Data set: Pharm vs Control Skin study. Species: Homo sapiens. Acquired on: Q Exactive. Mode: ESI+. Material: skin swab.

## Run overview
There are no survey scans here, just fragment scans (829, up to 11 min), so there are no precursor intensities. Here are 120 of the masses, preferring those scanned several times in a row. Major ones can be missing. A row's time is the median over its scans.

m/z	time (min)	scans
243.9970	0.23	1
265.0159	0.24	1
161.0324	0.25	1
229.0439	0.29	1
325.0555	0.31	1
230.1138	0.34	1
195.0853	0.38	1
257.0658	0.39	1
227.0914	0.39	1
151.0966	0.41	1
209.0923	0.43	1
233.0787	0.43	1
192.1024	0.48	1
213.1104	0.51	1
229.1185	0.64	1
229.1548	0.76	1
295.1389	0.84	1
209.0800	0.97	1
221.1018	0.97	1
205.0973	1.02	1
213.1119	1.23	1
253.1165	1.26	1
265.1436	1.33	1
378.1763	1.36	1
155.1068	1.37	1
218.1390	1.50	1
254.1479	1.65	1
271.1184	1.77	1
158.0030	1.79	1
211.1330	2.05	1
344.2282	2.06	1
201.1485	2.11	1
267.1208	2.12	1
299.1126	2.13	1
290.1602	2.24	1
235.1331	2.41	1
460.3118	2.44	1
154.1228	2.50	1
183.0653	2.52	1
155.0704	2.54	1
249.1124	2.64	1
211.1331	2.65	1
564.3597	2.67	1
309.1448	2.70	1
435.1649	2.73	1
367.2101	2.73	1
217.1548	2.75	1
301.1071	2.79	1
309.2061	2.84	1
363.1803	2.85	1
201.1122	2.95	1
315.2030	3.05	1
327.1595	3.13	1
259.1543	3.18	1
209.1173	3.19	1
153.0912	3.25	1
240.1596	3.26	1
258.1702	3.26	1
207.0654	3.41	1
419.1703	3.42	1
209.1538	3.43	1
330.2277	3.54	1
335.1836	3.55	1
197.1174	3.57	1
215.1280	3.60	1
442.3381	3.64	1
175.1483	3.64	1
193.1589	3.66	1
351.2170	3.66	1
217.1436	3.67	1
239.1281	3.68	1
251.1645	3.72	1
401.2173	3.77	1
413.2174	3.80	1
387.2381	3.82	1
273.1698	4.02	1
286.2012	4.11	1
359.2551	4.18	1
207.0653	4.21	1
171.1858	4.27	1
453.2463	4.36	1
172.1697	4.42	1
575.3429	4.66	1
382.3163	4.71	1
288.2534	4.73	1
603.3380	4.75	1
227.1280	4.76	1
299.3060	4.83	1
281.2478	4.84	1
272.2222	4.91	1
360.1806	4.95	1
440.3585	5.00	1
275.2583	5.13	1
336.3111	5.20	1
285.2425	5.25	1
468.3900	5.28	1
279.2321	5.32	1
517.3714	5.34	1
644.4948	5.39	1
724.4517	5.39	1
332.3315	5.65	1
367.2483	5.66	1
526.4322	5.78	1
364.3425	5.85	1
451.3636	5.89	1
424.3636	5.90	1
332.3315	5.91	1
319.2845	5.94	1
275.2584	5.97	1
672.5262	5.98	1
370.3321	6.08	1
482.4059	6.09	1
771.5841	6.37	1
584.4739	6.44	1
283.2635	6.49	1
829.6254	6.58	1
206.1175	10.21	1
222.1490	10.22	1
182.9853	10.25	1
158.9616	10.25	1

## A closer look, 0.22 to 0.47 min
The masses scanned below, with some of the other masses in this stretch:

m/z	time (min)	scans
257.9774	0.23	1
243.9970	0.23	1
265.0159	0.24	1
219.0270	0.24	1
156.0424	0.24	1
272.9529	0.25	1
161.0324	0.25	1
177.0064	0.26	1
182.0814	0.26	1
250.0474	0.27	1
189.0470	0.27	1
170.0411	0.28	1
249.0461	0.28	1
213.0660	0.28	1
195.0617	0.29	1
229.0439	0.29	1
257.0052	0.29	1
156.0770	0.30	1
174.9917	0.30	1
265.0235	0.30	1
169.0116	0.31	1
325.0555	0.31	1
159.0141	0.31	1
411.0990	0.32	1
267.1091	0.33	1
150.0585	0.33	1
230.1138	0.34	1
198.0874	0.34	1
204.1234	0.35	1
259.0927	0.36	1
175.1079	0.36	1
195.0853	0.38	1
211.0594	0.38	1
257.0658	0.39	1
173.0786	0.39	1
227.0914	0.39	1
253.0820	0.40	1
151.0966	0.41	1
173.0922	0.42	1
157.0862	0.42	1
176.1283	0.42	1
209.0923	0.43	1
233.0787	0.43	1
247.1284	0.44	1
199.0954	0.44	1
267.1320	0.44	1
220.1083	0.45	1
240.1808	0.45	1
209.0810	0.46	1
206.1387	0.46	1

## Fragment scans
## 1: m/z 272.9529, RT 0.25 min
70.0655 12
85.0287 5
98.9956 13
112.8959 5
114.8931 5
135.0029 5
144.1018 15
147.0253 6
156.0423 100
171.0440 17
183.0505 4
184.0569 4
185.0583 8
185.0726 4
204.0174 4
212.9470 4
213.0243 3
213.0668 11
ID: Likely inorganic or metal-containing ion. A better scan would help confirm this. Estimated probability 0.76.

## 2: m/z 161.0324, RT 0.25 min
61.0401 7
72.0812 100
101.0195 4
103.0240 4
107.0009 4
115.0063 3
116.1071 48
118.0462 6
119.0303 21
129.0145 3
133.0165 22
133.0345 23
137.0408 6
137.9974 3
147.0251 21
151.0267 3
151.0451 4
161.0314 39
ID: Ion formula probably C6H6N2NaO2+. Another ion of the same compound would help confirm this. Some main peaks are unassigned, so the spectrum may be mixed.

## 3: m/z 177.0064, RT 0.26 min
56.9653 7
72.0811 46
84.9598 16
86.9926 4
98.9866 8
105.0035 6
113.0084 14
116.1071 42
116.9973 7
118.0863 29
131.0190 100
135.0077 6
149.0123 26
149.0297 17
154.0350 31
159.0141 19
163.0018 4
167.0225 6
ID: Neutral losses: CO to 149.0123. Formula: undetermined. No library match.

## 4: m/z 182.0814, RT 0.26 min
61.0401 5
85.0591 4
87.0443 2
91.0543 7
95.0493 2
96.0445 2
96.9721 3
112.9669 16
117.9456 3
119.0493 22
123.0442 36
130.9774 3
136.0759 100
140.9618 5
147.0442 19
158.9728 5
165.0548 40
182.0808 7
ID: Neutral formula C9H11NO3 ([M+H]+); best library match Tyrosine, SMILES NC(Cc1ccc(O)cc1)C(=O)O.
Annotated peaks:
- 91.0543: C7H7+ (C2H5NO3 lost)
- 95.0493: C6H7O+ (C3H5NO2 lost)
- 119.0493: C8H7O+ (CH5NO2 lost)
- 123.0442: C7H7O2+ (C2H5NO lost)
- 136.0759: C8H10NO+ (CH2O2 lost)
- 147.0442: C9H7O2+ (H2O + NH3 lost)
- 165.0548: C9H9O3+ (NH3 lost)
- 182.0808: precursor

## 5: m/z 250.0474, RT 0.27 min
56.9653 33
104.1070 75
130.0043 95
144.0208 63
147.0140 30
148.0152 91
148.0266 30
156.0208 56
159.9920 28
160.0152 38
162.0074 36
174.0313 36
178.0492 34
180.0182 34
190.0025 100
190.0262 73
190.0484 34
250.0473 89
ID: Neutral losses: C2H4O2 to 190.0262. Formula: undetermined. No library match.

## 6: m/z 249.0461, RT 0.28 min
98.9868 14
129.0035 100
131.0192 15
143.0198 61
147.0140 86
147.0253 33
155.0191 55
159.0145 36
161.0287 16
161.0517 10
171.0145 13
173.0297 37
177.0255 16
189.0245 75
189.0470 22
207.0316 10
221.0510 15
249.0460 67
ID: Neutral losses: CO to 221.0510, C2H4O2 to 189.0245. Formula: undetermined. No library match.

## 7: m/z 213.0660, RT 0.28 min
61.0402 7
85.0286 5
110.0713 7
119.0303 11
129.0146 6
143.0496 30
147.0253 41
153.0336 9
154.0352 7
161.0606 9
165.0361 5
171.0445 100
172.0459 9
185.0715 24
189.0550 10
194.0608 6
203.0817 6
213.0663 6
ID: [M+H]+ of C12H8N2O2; best candidate, uncertain: 2-Amino-3H-phenoxazin-3-one, Nc1cc2nc3ccccc3oc-2cc1=O. This spectrum alone may not be enough to confirm it. Estimated probability 0.51.
Annotated peaks:
- 85.0286: C4H5O2+ (C8H4N2 lost)
- 143.0496: C10H7O+ (C2H2N2O lost)
- 171.0445: C11H7O2+ (CH2N2 lost)
- 185.0715: C11H9N2O+ (CO lost)
- 213.0663: precursor
Possible structures for C12H8N2O2 [M+H]+ (probability):
- 2-Amino-3H-phenoxazin-3-one, Nc1cc2nc3ccccc3oc-2cc1=O, p=0.51
- none of these, p=0.49

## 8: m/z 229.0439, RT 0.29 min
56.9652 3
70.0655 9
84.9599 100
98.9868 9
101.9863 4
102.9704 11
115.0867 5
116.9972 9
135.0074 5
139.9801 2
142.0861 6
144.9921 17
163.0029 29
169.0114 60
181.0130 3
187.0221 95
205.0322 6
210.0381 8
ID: Formula: undetermined. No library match.

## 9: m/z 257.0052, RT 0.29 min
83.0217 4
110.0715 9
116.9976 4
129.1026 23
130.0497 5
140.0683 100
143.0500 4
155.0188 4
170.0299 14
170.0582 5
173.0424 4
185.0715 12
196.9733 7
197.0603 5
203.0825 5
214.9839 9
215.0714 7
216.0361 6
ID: Formula: undetermined. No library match.

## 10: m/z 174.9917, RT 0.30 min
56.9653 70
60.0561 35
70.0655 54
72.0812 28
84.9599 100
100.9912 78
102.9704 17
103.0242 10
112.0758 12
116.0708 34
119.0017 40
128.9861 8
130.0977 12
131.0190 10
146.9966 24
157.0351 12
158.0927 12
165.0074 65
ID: Likely calcium adduct ion: CaC4H7O5+. A better scan would help confirm this. Estimated probability 0.91.

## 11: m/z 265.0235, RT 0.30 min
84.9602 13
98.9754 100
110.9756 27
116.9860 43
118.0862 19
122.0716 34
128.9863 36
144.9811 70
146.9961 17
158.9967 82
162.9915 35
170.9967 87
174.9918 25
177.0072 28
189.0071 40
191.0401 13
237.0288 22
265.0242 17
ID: Likely calcium adduct ion: CaC7H13O8+. Estimated probability 0.97.

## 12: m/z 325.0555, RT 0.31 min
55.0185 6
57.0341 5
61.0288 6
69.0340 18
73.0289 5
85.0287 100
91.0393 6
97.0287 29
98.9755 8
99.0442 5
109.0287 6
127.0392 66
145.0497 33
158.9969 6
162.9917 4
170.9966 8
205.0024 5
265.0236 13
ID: Small ions: 145.0497 C6H9O4+, 127.0392 C6H7O3+, 109.0287 C6H5O2+, 99.0442 C5H7O2+, 97.0287 C5H5O2+, 91.0393 C3H7O3+, 85.0287 C4H5O2+, 73.0289 C3H5O2+, 69.0340 C4H5O+, 61.0288 C2H5O2+. Formula: undetermined. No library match.

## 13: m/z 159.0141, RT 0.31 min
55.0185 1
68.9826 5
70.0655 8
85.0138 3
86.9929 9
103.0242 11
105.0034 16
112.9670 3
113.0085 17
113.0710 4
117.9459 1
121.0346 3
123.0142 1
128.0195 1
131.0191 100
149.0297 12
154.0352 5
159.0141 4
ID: Neutral losses: CO to 131.0191, CH2O2 to 113.0085. Formula: undetermined. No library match.

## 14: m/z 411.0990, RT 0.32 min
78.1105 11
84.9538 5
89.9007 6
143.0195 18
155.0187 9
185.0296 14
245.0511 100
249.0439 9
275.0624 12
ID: Candidate ion formulas, none certain: C19H18F3N2O3S+ 0.39. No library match.

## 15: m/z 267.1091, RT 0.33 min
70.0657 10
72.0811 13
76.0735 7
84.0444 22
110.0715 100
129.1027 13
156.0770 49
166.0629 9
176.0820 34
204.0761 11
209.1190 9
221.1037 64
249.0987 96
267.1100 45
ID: Tentatively O=C1CCC(C(=O)NC(Cc2cnc[nH]2)C(=O)O)N1 or a related isomer (C11H14N4O4, [M+H]+). Estimated probability 0.60. Likely class: Carboxylic acids and derivatives.
Annotated peaks:
- 70.0657: C4H8N+ (C7H7N3O4 lost)
- 72.0811: C4H10N+ (C7H5N3O4 lost)
- 84.0444: C4H6NO+ (C7H9N3O3 lost)
- 110.0715: C5H8N3+ (C6H7NO4 lost)
- 156.0770: C6H10N3O2+ (C5H5NO2 lost)
- 176.0820: C9H10N3O+ (C2H5NO3 lost)
- 204.0761: C10H10N3O2+ (CH5NO2 lost)
- 221.1037: C10H13N4O2+ (CH2O2 lost)
- 249.0987: C11H13N4O3+ (H2O lost)
- 267.1100: precursor

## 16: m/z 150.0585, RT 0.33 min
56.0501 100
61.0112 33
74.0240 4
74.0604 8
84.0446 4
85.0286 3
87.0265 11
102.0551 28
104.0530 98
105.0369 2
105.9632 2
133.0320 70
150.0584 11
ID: Putatively Methionine (C5H11NO2S, [M+H]+): CSCCC(N)C(=O)O. (Carboxylic acids and derivatives).
Annotated peaks:
- 56.0501: C3H6N+ (C2H6O2S lost)
- 61.0112: C2H5S+ (C3H7NO2 lost)
- 74.0240: C2H4NO2+ (C3H8S lost)
- 74.0604: C3H8NO+ (C2H4OS lost)
- 84.0446: C4H6NO+
- 85.0286: C4H5O2+
- 87.0265: C4H7S+ (CH5NO2 lost)
- 102.0551: C4H8NO2+ (CH4S lost)
- 104.0530: C4H10NS+ (CH2O2 lost)
- 105.0369: C4H9OS+ (CH3NO lost)
- 133.0320: C5H9O2S+ (NH3 lost)
- 150.0584: precursor

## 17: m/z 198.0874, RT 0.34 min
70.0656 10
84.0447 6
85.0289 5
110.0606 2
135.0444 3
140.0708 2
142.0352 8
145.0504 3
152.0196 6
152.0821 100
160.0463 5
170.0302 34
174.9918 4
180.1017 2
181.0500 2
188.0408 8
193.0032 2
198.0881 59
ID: Likely formula C8H11N3O3 ([M+H]+, ion C8H12N3O3+). Estimated probability 0.96.
Annotated peaks:
- 70.0656: C4H8N+ (C4H4N2O3 lost)
- 84.0447: C4H6NO+ (C4H6N2O2 lost)
- 85.0289: C4H5O2+ (C4H7N3O lost)
- 152.0821: C7H10N3O+ (CH2O2 lost)
- 198.0881: precursor
Possible structures for C8H11N3O3 [M+H]+ (probability):
- N-Acetylhistidine, CC(=O)NC(Cc1cnc[nH]1)C(=O)O, p=0.44
- none of these, p=0.56

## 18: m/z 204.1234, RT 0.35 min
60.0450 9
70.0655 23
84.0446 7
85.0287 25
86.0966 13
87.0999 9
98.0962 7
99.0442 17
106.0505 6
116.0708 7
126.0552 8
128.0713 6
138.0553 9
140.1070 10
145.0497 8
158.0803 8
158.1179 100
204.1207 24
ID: Composition C9H18NO4+; not identified further. Estimated probability 0.99.
Annotated peaks:
- 60.0450: C2H6NO+ (C7H12O3 lost)
- 70.0655: C4H8N+ (C5H10O4 lost)
- 84.0446: C4H6NO+ (C5H12O3 lost)
- 85.0287: C4H5O2+ (C5H13NO2 lost)
- 86.0966: C5H12N+ (C4H6O4 lost)
- 98.0962: C6H12N+ (C3H6O4 lost)
- 99.0442: C5H7O2+ (C4H11NO2 lost)
- 106.0505: C3H8NO3+ (C6H10O lost)
- 116.0708: C5H10NO2+ (C4H8O2 lost)
- 126.0552: C6H8NO2+
- 128.0713: C6H10NO2+ (C3H8O2 lost)
- 138.0553: C7H8NO2+
- 140.1070: C8H14NO+ (CH2O2 + H2O lost)
- 145.0497: C6H9O4+ (C3H9N lost)
- 158.1179: C8H16NO2+ (CH2O2 lost)

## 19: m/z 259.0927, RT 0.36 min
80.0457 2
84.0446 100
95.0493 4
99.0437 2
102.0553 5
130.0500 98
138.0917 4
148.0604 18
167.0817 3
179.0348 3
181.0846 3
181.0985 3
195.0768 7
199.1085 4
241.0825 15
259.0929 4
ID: Composition C10H15N2O6+; not identified further. Estimated probability 1.00. Likely class: Carboxylic acids and derivatives.
Annotated peaks:
- 84.0446: C4H6NO+ (C6H9NO5 lost)
- 102.0553: C4H8NO2+ (C6H7NO4 lost)
- 130.0500: C5H8NO3+ (C5H7NO3 lost)
- 148.0604: C5H10NO4+ (C5H5NO2 lost)
- 195.0768: C9H11N2O3+ (CH2O2 + H2O lost)
- 241.0825: C10H13N2O5+ (H2O lost)
- 259.0929: precursor

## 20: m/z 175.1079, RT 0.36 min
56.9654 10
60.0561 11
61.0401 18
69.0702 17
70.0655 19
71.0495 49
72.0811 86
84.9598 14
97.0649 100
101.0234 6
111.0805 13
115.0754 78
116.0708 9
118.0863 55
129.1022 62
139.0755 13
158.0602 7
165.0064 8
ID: Likely formula C7H14N2O3 ([M+H]+, ion C7H15N2O3+). Estimated probability 0.97.
Annotated peaks:
- 69.0702: C5H9+ (C2H6N2O3 lost)
- 70.0655: C4H8N+ (C3H7NO3 lost)
- 71.0495: C4H7O+ (C3H8N2O2 lost)
- 72.0811: C4H10N+ (C3H5NO3 lost)
- 97.0649: C6H9O+ (CH6N2O2 lost)
- 101.0234: C4H5O3+ (C3H10N2 lost)
- 115.0754: C6H11O2+ (CH4N2O lost)
- 116.0708: C5H10NO2+ (C2H5NO lost)
- 118.0863: C5H12NO2+ (C2H3NO lost)
- 129.1022: C6H13N2O+ (CH2O2 lost)

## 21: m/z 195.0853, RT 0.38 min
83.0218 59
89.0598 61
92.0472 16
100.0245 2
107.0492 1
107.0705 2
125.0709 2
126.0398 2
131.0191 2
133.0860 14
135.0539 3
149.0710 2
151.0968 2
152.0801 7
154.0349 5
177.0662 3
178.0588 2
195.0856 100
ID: Likely formula C6H12N4O2 ([M+Na]+, ion C6H12N4NaO2+). Estimated probability 0.73.
Annotated peaks:
- 89.0598: C4H9O2+ (C2H3N4Na lost)
- 92.0472: C4H7NNa+ (C2H5N3O2 lost)
- 135.0539: C5H8N2NaO+ (CH4N2O lost)
- 152.0801: C5H11N3NaO+ (HNCO lost)
- 195.0856: precursor
Possible structures for C6H12N4O2 [M+Na]+ (probability):
- NC(=O)NC1CCCN1C(N)=O (in silico), p=0.16
- Crotonylidene diurea, CC1CC(NC(N)=O)NC(=O)N1, p=0.10
- none of these, p=0.74

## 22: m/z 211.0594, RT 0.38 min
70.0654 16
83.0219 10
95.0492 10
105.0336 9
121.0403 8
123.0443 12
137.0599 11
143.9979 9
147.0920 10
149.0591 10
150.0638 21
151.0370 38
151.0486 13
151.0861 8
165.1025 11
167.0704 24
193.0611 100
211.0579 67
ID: Appears at about the same time as scan 21, and together they fit one molecule, C6H12N4O2, as [M+Na]+ there and [M+K]+ here. Without that clue: Neutral losses: CO2 to 167.0704, C2H2O3 to 137.0599. Small ions: 137.0599 C8H9O2+, 123.0443 C7H7O2+, 95.0492 C6H7O+. Formula: undetermined. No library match.

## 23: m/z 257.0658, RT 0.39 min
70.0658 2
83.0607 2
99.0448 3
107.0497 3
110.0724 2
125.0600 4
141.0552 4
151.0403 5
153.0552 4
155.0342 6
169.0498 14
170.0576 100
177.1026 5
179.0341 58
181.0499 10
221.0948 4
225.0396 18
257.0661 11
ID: Likely formula C11H12O7 ([M+H]+, ion C11H13O7+). Estimated probability 0.75.
Annotated peaks:
- 141.0552: C7H9O3+ (C4H4O4 lost)
- 155.0342: C7H7O4+ (C4H6O3 lost)
- 169.0498: C8H9O4+ (C3H4O3 lost)
- 170.0576: C8H10O4+•
- 179.0341: C9H7O4+ (C2H6O3 lost)
- 181.0499: C9H9O4+ (C2H4O3 lost)
- 225.0396: C10H9O6+ (CH4O lost)
- 257.0661: precursor

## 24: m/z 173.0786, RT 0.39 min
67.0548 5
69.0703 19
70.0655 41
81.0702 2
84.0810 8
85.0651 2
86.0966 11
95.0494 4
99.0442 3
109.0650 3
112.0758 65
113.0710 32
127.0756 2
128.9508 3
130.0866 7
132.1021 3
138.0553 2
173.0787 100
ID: Small ions: 113.0710 C5H9N2O+, 70.0655 C4H8N+. Formula: undetermined. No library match.

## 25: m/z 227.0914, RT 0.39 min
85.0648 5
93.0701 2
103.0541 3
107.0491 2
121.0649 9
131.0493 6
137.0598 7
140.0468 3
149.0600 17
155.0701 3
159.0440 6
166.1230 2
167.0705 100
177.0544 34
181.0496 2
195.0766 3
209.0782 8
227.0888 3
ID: Likely formula C11H14O5 ([M+H]+, ion C11H15O5+). Estimated probability 0.97.
Annotated peaks:
- 85.0648: C5H9O+ (C6H6O4 lost)
- 121.0649: C8H9O+ (C3H6O4 lost)
- 131.0493: C9H7O+
- 137.0598: C8H9O2+ (C3H6O3 lost)
- 149.0600: C9H9O2+ (C2H6O3 lost)
- 159.0440: C10H7O2+
- 167.0705: C9H11O3+ (C2H4O2 lost)
- 177.0544: C10H9O3+

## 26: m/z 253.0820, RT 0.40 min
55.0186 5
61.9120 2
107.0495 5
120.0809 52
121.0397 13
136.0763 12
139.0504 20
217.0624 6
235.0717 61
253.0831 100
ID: Likely formula C11H12N2O5 ([M+H]+, ion C11H13N2O5+). Estimated probability 0.96. Likely class: Pyridines and derivatives.
Annotated peaks:
- 55.0186: C3H3O+ (C8H10N2O4 lost)
- 107.0495: C7H7O+ (C4H6N2O4 lost)
- 120.0809: C8H10N+ (C3H3NO5 lost)
- 121.0397: C6H5N2O+ (C5H8O4 lost)
- 136.0763: C8H10NO+ (C3H3NO4 lost)
- 139.0504: C6H7N2O2+ (C5H6O3 lost)
- 235.0717: C11H11N2O4+ (H2O lost)
- 253.0831: precursor
Possible structures for C11H12N2O5 [M+H]+ (probability):
- O=C(O)CCCC(=O)Nc1ncccc1C(=O)O (in silico), p=0.15
- none of these, p=0.85

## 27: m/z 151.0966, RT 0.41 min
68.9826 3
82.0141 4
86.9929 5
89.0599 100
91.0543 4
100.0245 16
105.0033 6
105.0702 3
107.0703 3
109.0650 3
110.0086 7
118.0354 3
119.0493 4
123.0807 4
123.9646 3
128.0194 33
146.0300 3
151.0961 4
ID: [M+H]+ of C6H14O4; best candidate, uncertain: Triethylene glycol, OCCOCCOCCO. Estimated probability 0.67.
Annotated peaks:
- 89.0599: C4H9O2+ (C2H6O2 lost)
- 151.0961: precursor
Possible structures for C6H14O4 [M+H]+ (probability):
- Triethylene glycol, OCCOCCOCCO, p=0.67
- none of these, p=0.33

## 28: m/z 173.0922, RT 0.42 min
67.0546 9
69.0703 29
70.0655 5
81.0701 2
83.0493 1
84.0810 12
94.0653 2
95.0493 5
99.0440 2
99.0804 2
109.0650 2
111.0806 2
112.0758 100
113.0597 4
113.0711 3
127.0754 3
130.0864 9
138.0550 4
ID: Composition C7H13N2O3+; not identified further. Estimated probability 0.99.
Annotated peaks:
- 67.0546: C5H7+ (C2H6N2O3 lost)
- 69.0703: C5H9+ (C2H4N2O3 lost)
- 70.0655: C4H8N+ (C3H5NO3 lost)
- 84.0810: C5H10N+ (C2H3NO3 lost)
- 95.0493: C6H7O+ (CH6N2O2 lost)
- 112.0758: C6H10NO+ (CH3NO2 lost)
- 130.0864: C6H12NO2+ (HNCO lost)

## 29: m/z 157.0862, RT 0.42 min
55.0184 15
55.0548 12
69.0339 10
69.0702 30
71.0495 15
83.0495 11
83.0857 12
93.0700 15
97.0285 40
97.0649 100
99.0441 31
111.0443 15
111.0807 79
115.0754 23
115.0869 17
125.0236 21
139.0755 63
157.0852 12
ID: Composition C8H13O3+; not identified further. Estimated probability 1.00.
Annotated peaks:
- 55.0184: C3H3O+ (C5H10O2 lost)
- 55.0548: C4H7+ (C4H6O3 lost)
- 69.0339: C4H5O+ (C4H8O2 lost)
- 69.0702: C5H9+ (C3H4O3 lost)
- 71.0495: C4H7O+ (C4H6O2 lost)
- 83.0495: C5H7O+ (C3H6O2 lost)
- 83.0857: C6H11+ (C2H2O3 lost)
- 93.0700: C7H9+ (CH2O2 + H2O lost)
- 97.0285: C5H5O2+ (C3H8O lost)
- 97.0649: C6H9O+ (C2H4O2 lost)
- 99.0441: C5H7O2+ (C3H6O lost)
- 111.0443: C6H7O2+ (C2H6O lost)
- 111.0807: C7H11O+ (CH2O2 lost)
- 115.0754: C6H11O2+ (C2H2O lost)
- 139.0755: C8H11O2+ (H2O lost)
- 157.0852: precursor

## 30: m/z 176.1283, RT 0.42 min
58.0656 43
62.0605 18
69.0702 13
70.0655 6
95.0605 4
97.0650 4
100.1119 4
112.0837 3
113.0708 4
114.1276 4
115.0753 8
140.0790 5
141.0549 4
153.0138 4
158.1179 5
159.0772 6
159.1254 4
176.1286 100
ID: Likely formula C8H17NO3 ([M+H]+, ion C8H18NO3+). Estimated probability 0.73.
Annotated peaks:
- 58.0656: C3H8N+ (C5H10O3 lost)
- 62.0605: C2H8NO+ (C6H10O2 lost)
- 69.0702: C5H9+ (C3H9NO3 lost)
- 70.0655: C4H8N+ (C4H10O3 lost)
- 97.0650: C6H9O+
- 100.1119: C6H14N+ (C2H4O3 lost)
- 114.1276: C7H16N+ (CH2O3 lost)
- 115.0753: C6H11O2+ (C2H7NO lost)
- 158.1179: C8H16NO2+ (H2O lost)
- 176.1286: precursor
Possible structures for C8H17NO3 [M+H]+ (probability):
- C[N+](C)([O-])CCCCCC(=O)O (in silico), p=0.13
- none of these, p=0.87

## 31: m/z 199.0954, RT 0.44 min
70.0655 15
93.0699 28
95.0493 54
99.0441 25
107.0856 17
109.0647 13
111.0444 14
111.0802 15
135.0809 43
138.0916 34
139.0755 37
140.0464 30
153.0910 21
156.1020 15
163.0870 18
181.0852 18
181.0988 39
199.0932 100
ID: Neutral losses: H2O to 181.0852, CH2O2 to 153.0910, C2H4O2 to 139.0755. Small ions: 139.0755 C8H11O2+, 138.0916 C8H12NO+, 135.0809 C9H11O+, 111.0802 C7H11O+, 111.0444 C6H7O2+, 109.0647 C7H9O+, 107.0856 C8H11+, 99.0441 C5H7O2+, 95.0493 C6H7O+, 93.0699 C7H9+, 70.0655 C4H8N+. Formula: undetermined. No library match.

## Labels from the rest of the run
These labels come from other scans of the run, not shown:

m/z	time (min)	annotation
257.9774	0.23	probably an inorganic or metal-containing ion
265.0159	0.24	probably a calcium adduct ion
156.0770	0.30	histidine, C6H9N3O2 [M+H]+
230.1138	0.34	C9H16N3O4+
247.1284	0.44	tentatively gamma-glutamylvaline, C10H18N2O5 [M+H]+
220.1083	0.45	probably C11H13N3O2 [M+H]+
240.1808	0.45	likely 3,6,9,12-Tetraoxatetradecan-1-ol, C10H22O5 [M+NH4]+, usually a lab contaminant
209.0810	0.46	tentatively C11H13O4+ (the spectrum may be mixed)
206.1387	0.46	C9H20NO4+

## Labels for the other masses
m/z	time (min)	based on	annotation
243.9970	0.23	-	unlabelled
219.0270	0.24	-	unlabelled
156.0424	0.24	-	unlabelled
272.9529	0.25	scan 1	probably an inorganic or metal-containing ion
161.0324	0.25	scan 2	tentatively C6H6N2NaO2+ (the spectrum may be mixed)
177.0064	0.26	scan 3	unlabelled
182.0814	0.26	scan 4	putatively Tyrosine, C9H11NO3 [M+H]+
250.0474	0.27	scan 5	unlabelled
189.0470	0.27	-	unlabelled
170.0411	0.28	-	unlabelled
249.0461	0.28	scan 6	unlabelled
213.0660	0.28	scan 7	tentatively 2-Amino-3H-phenoxazin-3-one, C12H8N2O2 [M+H]+
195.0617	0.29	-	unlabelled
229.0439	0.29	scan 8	unlabelled
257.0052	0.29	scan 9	unlabelled
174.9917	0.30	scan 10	probably a calcium adduct ion
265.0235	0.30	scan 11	probably a calcium adduct ion
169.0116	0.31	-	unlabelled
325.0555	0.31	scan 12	unlabelled
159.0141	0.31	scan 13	unlabelled
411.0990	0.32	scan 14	unlabelled
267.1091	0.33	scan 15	tentatively O=C1CCC(C(=O)NC(Cc2cnc[nH]2)C(=O)O)N1 or an isomer, C11H14N4O4 [M+H]+
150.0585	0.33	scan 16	putatively Methionine, C5H11NO2S [M+H]+
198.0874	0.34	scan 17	probably C8H11N3O3 [M+H]+
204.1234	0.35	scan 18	C9H18NO4+
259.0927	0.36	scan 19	C10H15N2O6+
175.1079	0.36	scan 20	probably C7H14N2O3 [M+H]+
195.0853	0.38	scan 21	probably C6H12N4O2 [M+Na]+
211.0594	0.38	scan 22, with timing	probably [M+K]+ of the molecule that gives 195.0853 (C6H12N4O2)
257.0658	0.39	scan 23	probably C11H12O7 [M+H]+
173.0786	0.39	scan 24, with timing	probably [M+Na]+ of the molecule that gives 151.0966 (tentatively Triethylene glycol), usually a lab contaminant
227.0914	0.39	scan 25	probably C11H14O5 [M+H]+
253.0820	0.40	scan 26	probably C11H12N2O5 [M+H]+
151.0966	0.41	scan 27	tentatively Triethylene glycol, C6H14O4 [M+H]+, usually a lab contaminant
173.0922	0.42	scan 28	C7H13N2O3+
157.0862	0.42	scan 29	C8H13O3+
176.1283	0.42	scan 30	probably C8H17NO3 [M+H]+
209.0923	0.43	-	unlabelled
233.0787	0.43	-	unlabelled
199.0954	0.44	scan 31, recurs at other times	unlabelled (perhaps background, or a peak's tail)
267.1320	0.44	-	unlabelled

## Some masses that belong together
- At 0.38 min, 2 masses probably come from one molecule, C6H12N4O2: 195.0853 [M+Na]+ and 211.0594 [M+K]+.
- At 0.41 min, 2 masses probably come from one molecule, tentatively Triethylene glycol (C6H14O4), usually a lab contaminant: 151.0966 [M+H]+ and 173.0786 [M+Na]+.